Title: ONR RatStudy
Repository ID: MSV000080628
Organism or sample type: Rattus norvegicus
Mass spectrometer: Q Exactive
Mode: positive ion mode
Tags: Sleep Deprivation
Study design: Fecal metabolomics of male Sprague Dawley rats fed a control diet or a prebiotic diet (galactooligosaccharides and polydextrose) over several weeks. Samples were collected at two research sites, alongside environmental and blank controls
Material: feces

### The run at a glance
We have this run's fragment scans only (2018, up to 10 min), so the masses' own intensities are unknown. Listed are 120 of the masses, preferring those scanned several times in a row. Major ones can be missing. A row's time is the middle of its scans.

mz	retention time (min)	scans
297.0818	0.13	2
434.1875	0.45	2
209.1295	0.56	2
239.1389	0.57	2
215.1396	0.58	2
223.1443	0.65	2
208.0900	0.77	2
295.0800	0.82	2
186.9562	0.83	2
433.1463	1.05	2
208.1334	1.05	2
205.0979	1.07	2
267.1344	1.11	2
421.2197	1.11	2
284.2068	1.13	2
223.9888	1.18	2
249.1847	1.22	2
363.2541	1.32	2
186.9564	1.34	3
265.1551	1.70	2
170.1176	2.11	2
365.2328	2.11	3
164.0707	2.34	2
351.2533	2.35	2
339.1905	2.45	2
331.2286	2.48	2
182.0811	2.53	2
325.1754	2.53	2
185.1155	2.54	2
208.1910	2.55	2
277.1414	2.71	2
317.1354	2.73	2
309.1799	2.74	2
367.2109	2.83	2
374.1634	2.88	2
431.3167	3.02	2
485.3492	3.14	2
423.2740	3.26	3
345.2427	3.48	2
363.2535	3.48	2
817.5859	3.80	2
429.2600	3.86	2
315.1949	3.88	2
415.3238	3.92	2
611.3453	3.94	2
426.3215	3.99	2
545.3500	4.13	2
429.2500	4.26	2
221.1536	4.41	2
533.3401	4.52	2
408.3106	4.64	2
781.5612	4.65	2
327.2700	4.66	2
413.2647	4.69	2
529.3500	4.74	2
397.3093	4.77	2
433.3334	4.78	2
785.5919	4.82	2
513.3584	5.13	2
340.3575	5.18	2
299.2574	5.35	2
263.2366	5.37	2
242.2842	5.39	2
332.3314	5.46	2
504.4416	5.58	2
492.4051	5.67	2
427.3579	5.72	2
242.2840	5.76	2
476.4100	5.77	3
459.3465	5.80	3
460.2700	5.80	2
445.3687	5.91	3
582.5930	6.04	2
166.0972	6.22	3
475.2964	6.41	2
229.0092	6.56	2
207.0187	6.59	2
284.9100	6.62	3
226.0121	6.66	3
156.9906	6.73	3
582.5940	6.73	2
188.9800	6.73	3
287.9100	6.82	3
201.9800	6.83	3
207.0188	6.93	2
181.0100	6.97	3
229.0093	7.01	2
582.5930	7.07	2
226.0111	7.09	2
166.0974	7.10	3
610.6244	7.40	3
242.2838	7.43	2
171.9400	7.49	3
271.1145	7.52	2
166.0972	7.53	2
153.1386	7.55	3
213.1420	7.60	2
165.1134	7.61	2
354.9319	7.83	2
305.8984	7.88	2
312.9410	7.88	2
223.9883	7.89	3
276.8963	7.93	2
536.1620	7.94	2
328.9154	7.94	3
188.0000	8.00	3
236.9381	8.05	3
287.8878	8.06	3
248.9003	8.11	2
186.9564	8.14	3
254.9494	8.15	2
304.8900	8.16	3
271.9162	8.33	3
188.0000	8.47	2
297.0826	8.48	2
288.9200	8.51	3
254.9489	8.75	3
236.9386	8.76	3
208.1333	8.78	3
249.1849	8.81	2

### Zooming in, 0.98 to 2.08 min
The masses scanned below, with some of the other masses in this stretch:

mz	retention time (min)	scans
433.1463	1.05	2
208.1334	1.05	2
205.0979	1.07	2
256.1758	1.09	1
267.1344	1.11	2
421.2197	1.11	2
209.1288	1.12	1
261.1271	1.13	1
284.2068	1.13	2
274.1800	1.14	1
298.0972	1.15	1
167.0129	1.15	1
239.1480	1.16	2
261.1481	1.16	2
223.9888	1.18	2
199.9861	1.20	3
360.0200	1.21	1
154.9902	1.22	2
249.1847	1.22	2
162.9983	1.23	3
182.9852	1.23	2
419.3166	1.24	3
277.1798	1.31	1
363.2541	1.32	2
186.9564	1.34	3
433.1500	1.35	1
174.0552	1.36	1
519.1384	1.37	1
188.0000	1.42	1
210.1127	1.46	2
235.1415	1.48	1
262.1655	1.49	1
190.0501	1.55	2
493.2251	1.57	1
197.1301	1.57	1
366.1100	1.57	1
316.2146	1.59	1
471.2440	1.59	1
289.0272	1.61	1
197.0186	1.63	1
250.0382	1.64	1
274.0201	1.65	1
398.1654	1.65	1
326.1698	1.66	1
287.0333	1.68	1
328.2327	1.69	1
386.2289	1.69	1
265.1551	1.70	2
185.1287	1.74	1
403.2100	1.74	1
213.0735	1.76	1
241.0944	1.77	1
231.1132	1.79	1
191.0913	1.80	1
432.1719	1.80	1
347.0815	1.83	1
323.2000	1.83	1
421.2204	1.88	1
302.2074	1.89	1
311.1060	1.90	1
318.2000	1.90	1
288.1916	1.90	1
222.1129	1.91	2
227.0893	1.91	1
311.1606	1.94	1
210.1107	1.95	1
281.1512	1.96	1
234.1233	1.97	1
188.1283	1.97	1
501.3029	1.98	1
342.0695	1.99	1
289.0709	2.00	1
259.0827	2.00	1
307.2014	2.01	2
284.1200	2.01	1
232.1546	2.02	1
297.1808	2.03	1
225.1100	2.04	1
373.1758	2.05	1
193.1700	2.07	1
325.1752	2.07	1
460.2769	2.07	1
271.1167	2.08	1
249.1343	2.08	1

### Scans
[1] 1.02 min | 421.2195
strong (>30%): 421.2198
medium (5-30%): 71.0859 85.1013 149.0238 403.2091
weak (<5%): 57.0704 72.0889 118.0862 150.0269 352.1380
Precursor loses H2O to 403.2091. Ion formula probably C21H34NaO7+. A better scan would help confirm this.

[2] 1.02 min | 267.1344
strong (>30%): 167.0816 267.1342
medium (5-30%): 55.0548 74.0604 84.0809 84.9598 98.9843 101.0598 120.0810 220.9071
Ion formula probably C13H19N2O4+.

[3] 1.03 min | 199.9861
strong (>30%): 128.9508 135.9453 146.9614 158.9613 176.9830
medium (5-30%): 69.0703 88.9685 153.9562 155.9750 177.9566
Reads as inorganic or metal-containing ion.

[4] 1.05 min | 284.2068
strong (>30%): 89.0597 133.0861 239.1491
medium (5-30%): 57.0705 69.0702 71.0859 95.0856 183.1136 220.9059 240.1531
Precursor loses C2H7N to 239.1491. Assigned product ions: 239.1491 C10H23O6+, 133.0861 C6H13O3+, 89.0597 C4H9O2+. Tentatively 3,6,9,12,15-Pentaoxaheptadecan-1-ol, CCOCCOCCOCCOCCOCCO (C12H26O6, [M+NH4]+). Likely class: Organooxygen compounds.
Ranked candidates for C12H26O6 [M+NH4]+: 0.52 3,6,9,12,15-Pentaoxaheptadecan-1-ol, CCOCCOCCOCCOCCOCCO; 0.48 none of these

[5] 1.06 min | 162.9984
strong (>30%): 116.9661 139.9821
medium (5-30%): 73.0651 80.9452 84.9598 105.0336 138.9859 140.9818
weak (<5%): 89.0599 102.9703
Reads as inorganic or metal-containing ion.

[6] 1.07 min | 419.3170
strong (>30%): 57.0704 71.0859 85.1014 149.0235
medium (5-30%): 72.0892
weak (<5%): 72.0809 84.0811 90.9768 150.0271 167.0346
Ion C26H43O4+, likely [M+H]+ of C26H42O4; structure open. Likely class: Benzene and substituted derivatives.

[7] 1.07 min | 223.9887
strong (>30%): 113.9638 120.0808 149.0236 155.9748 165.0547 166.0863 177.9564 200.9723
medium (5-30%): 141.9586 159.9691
Reads as inorganic or metal-containing ion.

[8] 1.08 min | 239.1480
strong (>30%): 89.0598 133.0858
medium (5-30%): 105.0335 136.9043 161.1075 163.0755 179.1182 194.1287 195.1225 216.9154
Fragments: 133.0858 C6H13O3+, 89.0598 C4H9O2+. Tentatively pentaethylene glycol, OCCOCCOCCOCCOCCO (C10H22O6, [M+H]+). Likely class: Organooxygen compounds.
Ranked candidates for C10H22O6 [M+H]+: 0.51 pentaethylene glycol, OCCOCCOCCOCCOCCO; 0.03 4-[2-[2-(2-hydroxyethoxy)ethoxy]ethoxy]butane-1,3-diol, OCCOCCOCCOCC(O)CCO; 0.46 none of these

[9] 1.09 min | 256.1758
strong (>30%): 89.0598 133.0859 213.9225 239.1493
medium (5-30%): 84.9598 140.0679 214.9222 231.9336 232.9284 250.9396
Elutes with scan 8, and the two masses fit one molecule, C10H22O6, as [M+H]+ there and [M+NH4]+ here. That would make the ion C10H26NO6+.
Ranked candidates for C10H22O6 [M+NH4]+: 0.16 pentaethylene glycol, OCCOCCOCCOCCOCCO; 0.84 none of these

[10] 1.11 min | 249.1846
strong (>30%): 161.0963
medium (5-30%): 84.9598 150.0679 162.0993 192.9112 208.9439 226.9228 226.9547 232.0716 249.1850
Ion C16H25O2+, likely [M+H]+ of C16H24O2; structure open.

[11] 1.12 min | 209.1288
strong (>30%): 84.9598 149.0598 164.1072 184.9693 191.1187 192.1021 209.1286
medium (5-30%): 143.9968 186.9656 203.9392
Precursor loses NH3 to 192.1021, H2O to 191.1187, CH3NO to 164.1072. Ion formula probably C11H17N2O2+. A better scan would help confirm this.

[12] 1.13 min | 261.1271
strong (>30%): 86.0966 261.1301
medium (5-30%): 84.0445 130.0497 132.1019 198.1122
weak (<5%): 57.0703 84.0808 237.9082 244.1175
Fragments with one fitting formula: 130.0497 C5H8NO3+, 86.0966 C5H12N+, 84.0808 C5H10N+, 84.0445 C4H6NO+, 57.0703 C4H9+. Candidate ion formulas, none certain: C11H21N2O3S+ 0.60. The first would be C11H20N2O3S as [M+H]+. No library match.

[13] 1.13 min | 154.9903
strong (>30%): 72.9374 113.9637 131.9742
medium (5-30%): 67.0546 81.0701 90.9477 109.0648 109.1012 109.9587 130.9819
Reads as inorganic or metal-containing ion.

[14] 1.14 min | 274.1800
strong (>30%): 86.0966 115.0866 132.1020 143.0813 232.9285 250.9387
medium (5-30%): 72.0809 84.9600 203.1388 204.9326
Fragments with one fitting formula: 86.0966 C5H12N+, 72.0809 C4H10N+. No formula scored well. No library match.

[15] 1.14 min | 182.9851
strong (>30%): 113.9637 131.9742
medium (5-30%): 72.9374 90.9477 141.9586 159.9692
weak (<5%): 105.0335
Reads as inorganic or metal-containing ion.

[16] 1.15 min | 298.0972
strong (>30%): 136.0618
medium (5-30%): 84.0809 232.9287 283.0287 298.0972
Likely 5'-methylthioadenosine, CSCC1OC(n2cnc3c(N)ncnc32)C(O)C1O (C11H15N5O3S, [M+H]+).
Ranked candidates for C11H15N5O3S [M+H]+: 0.80 5'-methylthioadenosine, CSCC1OC(n2cnc3c(N)ncnc32)C(O)C1O; 0.20 none of these

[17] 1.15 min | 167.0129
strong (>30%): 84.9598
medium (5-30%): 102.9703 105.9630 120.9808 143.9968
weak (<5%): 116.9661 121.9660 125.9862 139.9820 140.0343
Reads as inorganic or metal-containing ion.

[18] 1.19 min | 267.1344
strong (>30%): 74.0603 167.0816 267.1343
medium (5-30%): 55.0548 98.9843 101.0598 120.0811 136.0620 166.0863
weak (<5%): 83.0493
Ion C13H19N2O4+, likely [M+H]+ of C13H18N2O4; structure open. Likely class: Carboxylic acids and derivatives.

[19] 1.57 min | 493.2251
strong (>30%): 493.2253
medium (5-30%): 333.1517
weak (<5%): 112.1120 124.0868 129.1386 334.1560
Ion C20H38NaO12+, likely [M+Na]+ of C20H38O12; structure open. Another ion of the same compound would help confirm this.

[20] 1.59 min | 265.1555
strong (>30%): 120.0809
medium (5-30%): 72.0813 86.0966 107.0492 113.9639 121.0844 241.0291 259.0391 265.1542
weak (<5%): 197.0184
Assigned ions: 120.0809 C8H10N+, 107.0492 C7H7O+, 86.0966 C5H12N+, 72.0813 C4H10N+. Ion C14H21N2O3+, likely [M+H]+ of C14H20N2O3; structure open. Likely class: Carboxylic acids and derivatives.
Ranked candidates for C14H20N2O3 [M+H]+: 0.09 Phenylalanylvaline, CC(C)C(NC(=O)C(N)Cc1ccccc1)C(=O)O; 0.05 CC(C)C(NC(=O)CNCc1ccccc1)C(=O)O; 0.86 none of these

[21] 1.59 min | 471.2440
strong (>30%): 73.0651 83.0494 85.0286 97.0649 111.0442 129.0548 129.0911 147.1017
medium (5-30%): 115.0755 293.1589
Elutes with scan 19, and the two masses fit one molecule, C20H38O12, as [M+Na]+ there and [M+H]+ here. So this ion is probably C20H39O12+.

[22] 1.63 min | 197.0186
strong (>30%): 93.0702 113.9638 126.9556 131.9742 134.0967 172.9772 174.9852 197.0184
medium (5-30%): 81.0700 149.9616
No formula scored well. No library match.

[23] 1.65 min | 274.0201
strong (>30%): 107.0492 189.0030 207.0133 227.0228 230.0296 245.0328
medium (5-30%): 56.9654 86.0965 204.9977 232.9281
Precursor loses CO2 to 230.0296. No formula scored well. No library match.

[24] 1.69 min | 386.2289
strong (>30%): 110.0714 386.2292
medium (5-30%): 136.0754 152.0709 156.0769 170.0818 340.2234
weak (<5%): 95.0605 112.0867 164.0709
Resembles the [M+H]+ spectrum of a known compound (CCC(C)C(C)NC(Cc1cnc[nH]1)C(=O)O, m/z 240.1707); the precursor differs by +C6H10O4. 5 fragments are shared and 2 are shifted. Formula C18H31N3O6, [M+H]+. The link is tentative.

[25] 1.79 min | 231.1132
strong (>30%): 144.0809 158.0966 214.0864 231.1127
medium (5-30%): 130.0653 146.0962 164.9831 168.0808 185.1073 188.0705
Tentative: Tetrahydroharman-3-carboxylic acid (C13H14N2O2, [M+H]+), CC1NC(C(=O)O)Cc2c1[nH]c1ccccc21, or a close isomer. Belongs to Alkaloids and derivatives > Harmala alkaloids.

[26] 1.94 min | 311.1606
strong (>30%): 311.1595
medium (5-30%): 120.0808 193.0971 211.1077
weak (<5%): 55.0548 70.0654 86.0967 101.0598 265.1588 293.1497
Peaks explained: 293.1497 C15H21N2O4+, 211.1077 C10H15N2O3+, 193.0971 C10H13N2O2+, 120.0808 C8H10N+, 101.0598 C5H9O2+, 55.0548 C4H7+. Ion formula probably C15H23N2O5+.
Ranked candidates for C15H22N2O5 [M+H]+: 0.31 5-[[3-(4-carboxybutoxy)-2-pyridinyl]amino]pentanoic acid, O=C(O)CCCCNc1ncccc1OCCCCC(=O)O; 0.03 O=C(O)CCCCN(CCCCC(=O)O)c1ncccc1O (in silico); 0.66 none of these

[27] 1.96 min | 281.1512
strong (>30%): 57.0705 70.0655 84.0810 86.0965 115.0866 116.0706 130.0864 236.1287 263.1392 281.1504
Precursor loses CH3NO to 236.1287. Ion formula probably C14H21N2O4+. A better scan would help confirm this.

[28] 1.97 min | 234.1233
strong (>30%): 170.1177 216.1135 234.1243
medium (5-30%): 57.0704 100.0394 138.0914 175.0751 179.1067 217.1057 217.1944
The ion is C12H16N3O2+.

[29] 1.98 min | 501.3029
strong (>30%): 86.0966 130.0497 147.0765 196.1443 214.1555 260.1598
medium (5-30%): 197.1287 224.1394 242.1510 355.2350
Assigned product ions: 214.1555 C10H20N3O2+, 147.0765 C5H11N2O3+, 86.0966 C5H12N+. Ion C22H41N6O7+, likely [M+H]+ of C22H40N6O7; structure open. Likely class: Polypeptides.
Ranked candidates for C22H40N6O7 [M+H]+: 0.11 CC(C)CC(NC(=O)C(N)CCC(N)=O)C(=O)NC(CC(C)C)C(=O)NC(CCC(N)=O)C(=O)O (in silico); 0.04 CCC(C)C(NC(=O)C(N)CCC(N)=O)C(=O)NC(CC(C)C)C(=O)NC(CCC(N)=O)C(=O)O (in silico); 0.85 none of these

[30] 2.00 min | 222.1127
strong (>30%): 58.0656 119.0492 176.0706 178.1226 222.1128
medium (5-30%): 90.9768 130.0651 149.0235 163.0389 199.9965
Peaks explained: 176.0706 C10H10NO2+, 119.0492 C8H7O+. The ion is C12H16NO3+.

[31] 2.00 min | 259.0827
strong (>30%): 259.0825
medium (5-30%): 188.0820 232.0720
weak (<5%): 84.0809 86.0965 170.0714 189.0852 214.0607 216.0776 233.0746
Ion C12H11N4O3+, likely [M+H]+ of C12H10N4O3; structure open. Likely class: Pteridines and derivatives.
Ranked candidates for C12H10N4O3 [M+H]+: 0.09 8-methoxy-7-methyl-1H-benzo[g]pteridine-2,4-dione, COc1cc2nc3[nH]c(=O)[nH]c(=O)c3nc2cc1C; 0.07 11-hydroxylumichrome, Cc1cc2nc3[nH]c(=O)[nH]c(=O)c3nc2cc1CO; 0.84 none of these

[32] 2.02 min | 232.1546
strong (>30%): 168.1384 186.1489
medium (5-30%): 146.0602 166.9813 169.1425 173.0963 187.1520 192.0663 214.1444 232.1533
The ion is C11H22NO4+. Likely class: Carboxylic acids and derivatives.

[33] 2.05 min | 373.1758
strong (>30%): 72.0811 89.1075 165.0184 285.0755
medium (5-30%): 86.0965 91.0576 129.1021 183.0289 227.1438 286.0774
Ion C20H25N2O5+, likely [M+H]+ of C20H24N2O5; structure open. Likely class: Flavonoids.
Ranked candidates for C20H24N2O5 [M+H]+: 0.12 NCCCCNCc1c(O)cc2c(c1O)C(=O)CC(c1ccc(O)cc1)O2 (in silico); 0.88 none of these

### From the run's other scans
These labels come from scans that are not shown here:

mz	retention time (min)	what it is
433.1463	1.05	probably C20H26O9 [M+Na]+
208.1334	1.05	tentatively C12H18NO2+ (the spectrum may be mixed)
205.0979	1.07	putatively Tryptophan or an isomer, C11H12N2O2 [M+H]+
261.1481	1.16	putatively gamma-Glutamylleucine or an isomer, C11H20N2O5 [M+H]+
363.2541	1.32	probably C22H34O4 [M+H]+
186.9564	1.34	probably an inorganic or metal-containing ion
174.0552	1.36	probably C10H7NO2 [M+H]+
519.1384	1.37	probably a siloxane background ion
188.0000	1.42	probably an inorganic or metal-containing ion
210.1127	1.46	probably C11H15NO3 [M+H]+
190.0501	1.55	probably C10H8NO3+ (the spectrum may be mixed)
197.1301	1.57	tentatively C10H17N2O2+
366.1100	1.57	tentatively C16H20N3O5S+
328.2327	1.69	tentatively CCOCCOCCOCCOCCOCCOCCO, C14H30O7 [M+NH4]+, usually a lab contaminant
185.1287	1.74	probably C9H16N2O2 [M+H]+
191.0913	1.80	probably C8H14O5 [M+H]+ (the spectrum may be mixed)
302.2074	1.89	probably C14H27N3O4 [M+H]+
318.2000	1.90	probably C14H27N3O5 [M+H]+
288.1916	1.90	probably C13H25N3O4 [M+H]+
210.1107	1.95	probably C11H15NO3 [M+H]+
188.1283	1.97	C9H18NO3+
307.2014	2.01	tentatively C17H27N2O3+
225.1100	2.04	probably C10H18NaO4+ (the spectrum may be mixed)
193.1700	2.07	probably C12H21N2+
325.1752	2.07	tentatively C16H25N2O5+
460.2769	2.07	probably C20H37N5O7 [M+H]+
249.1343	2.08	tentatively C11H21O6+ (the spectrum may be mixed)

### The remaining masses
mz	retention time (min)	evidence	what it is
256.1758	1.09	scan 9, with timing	probably [M+NH4]+ of the molecule that gives 239.1480 (tentatively pentaethylene glycol), usually a lab contaminant
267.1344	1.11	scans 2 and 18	probably C13H18N2O4 [M+H]+
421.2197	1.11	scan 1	tentatively C21H34NaO7+
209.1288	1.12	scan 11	tentatively C11H17N2O2+
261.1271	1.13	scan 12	unknown
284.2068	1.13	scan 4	tentatively 3,6,9,12,15-Pentaoxaheptadecan-1-ol, C12H26O6 [M+NH4]+, usually a lab contaminant
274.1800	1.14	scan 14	unknown
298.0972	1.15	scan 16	likely 5'-methylthioadenosine, C11H15N5O3S [M+H]+
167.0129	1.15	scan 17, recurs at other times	probably an inorganic or metal-containing ion (perhaps background, or a peak's tail)
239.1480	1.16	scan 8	tentatively pentaethylene glycol, C10H22O6 [M+H]+, usually a lab contaminant
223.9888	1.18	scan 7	probably an inorganic or metal-containing ion
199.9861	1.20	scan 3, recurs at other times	probably an inorganic or metal-containing ion (perhaps background, or a peak's tail)
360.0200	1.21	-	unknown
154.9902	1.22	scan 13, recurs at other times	probably an inorganic or metal-containing ion (perhaps background, or a peak's tail)
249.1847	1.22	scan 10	probably C16H24O2 [M+H]+
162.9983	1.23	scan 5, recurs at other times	probably an inorganic or metal-containing ion (perhaps background, or a peak's tail)
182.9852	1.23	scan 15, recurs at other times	probably an inorganic or metal-containing ion (perhaps background, or a peak's tail)
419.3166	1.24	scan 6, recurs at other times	probably C26H42O4 [M+H]+ (perhaps background, or a peak's tail)
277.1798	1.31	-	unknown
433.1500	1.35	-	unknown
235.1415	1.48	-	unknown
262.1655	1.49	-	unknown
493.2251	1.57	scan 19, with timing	probably [M+Na]+ of the molecule that gives 471.2440 (C20H38O12)
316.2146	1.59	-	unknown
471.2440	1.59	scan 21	probably C20H38O12 [M+H]+
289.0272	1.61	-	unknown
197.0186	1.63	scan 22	unknown
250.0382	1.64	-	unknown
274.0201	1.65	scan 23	unknown
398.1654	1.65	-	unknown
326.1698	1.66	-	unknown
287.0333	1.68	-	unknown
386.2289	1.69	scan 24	probably C18H31N3O6 [M+H]+
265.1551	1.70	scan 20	probably C14H20N2O3 [M+H]+
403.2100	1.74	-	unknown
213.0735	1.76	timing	probably [M+Na]+ of the molecule that gives 191.0913 (C8H14O5)
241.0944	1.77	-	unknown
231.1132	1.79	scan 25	tentatively Tetrahydroharman-3-carboxylic acid or an isomer, C13H14N2O2 [M+H]+
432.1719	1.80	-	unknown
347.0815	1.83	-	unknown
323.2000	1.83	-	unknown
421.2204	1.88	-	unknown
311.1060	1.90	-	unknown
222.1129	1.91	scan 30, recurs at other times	C12H16NO3+ (perhaps background, or a peak's tail)
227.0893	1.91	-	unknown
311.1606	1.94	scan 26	tentatively C15H23N2O5+
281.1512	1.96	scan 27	tentatively C14H21N2O4+
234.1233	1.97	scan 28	C12H16N3O2+
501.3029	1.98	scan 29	probably C22H40N6O7 [M+H]+
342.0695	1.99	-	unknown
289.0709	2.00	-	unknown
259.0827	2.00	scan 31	probably C12H10N4O3 [M+H]+
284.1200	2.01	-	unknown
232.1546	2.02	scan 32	C11H22NO4+
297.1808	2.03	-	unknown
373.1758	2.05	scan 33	probably C20H24N2O5 [M+H]+
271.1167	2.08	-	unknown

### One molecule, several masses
- At 1.16 min, 2 masses probably come from one molecule, tentatively pentaethylene glycol (C10H22O6), usually a lab contaminant: 239.1480 [M+H]+ and 256.1758 [M+NH4]+.
- At 1.59 min, 2 masses probably come from one molecule, C20H38O12: 471.2440 [M+H]+ and 493.2251 [M+Na]+.
- At 1.80 min, 2 masses probably come from one molecule, C8H14O5: 191.0913 [M+H]+ and 213.0735 [M+Na]+.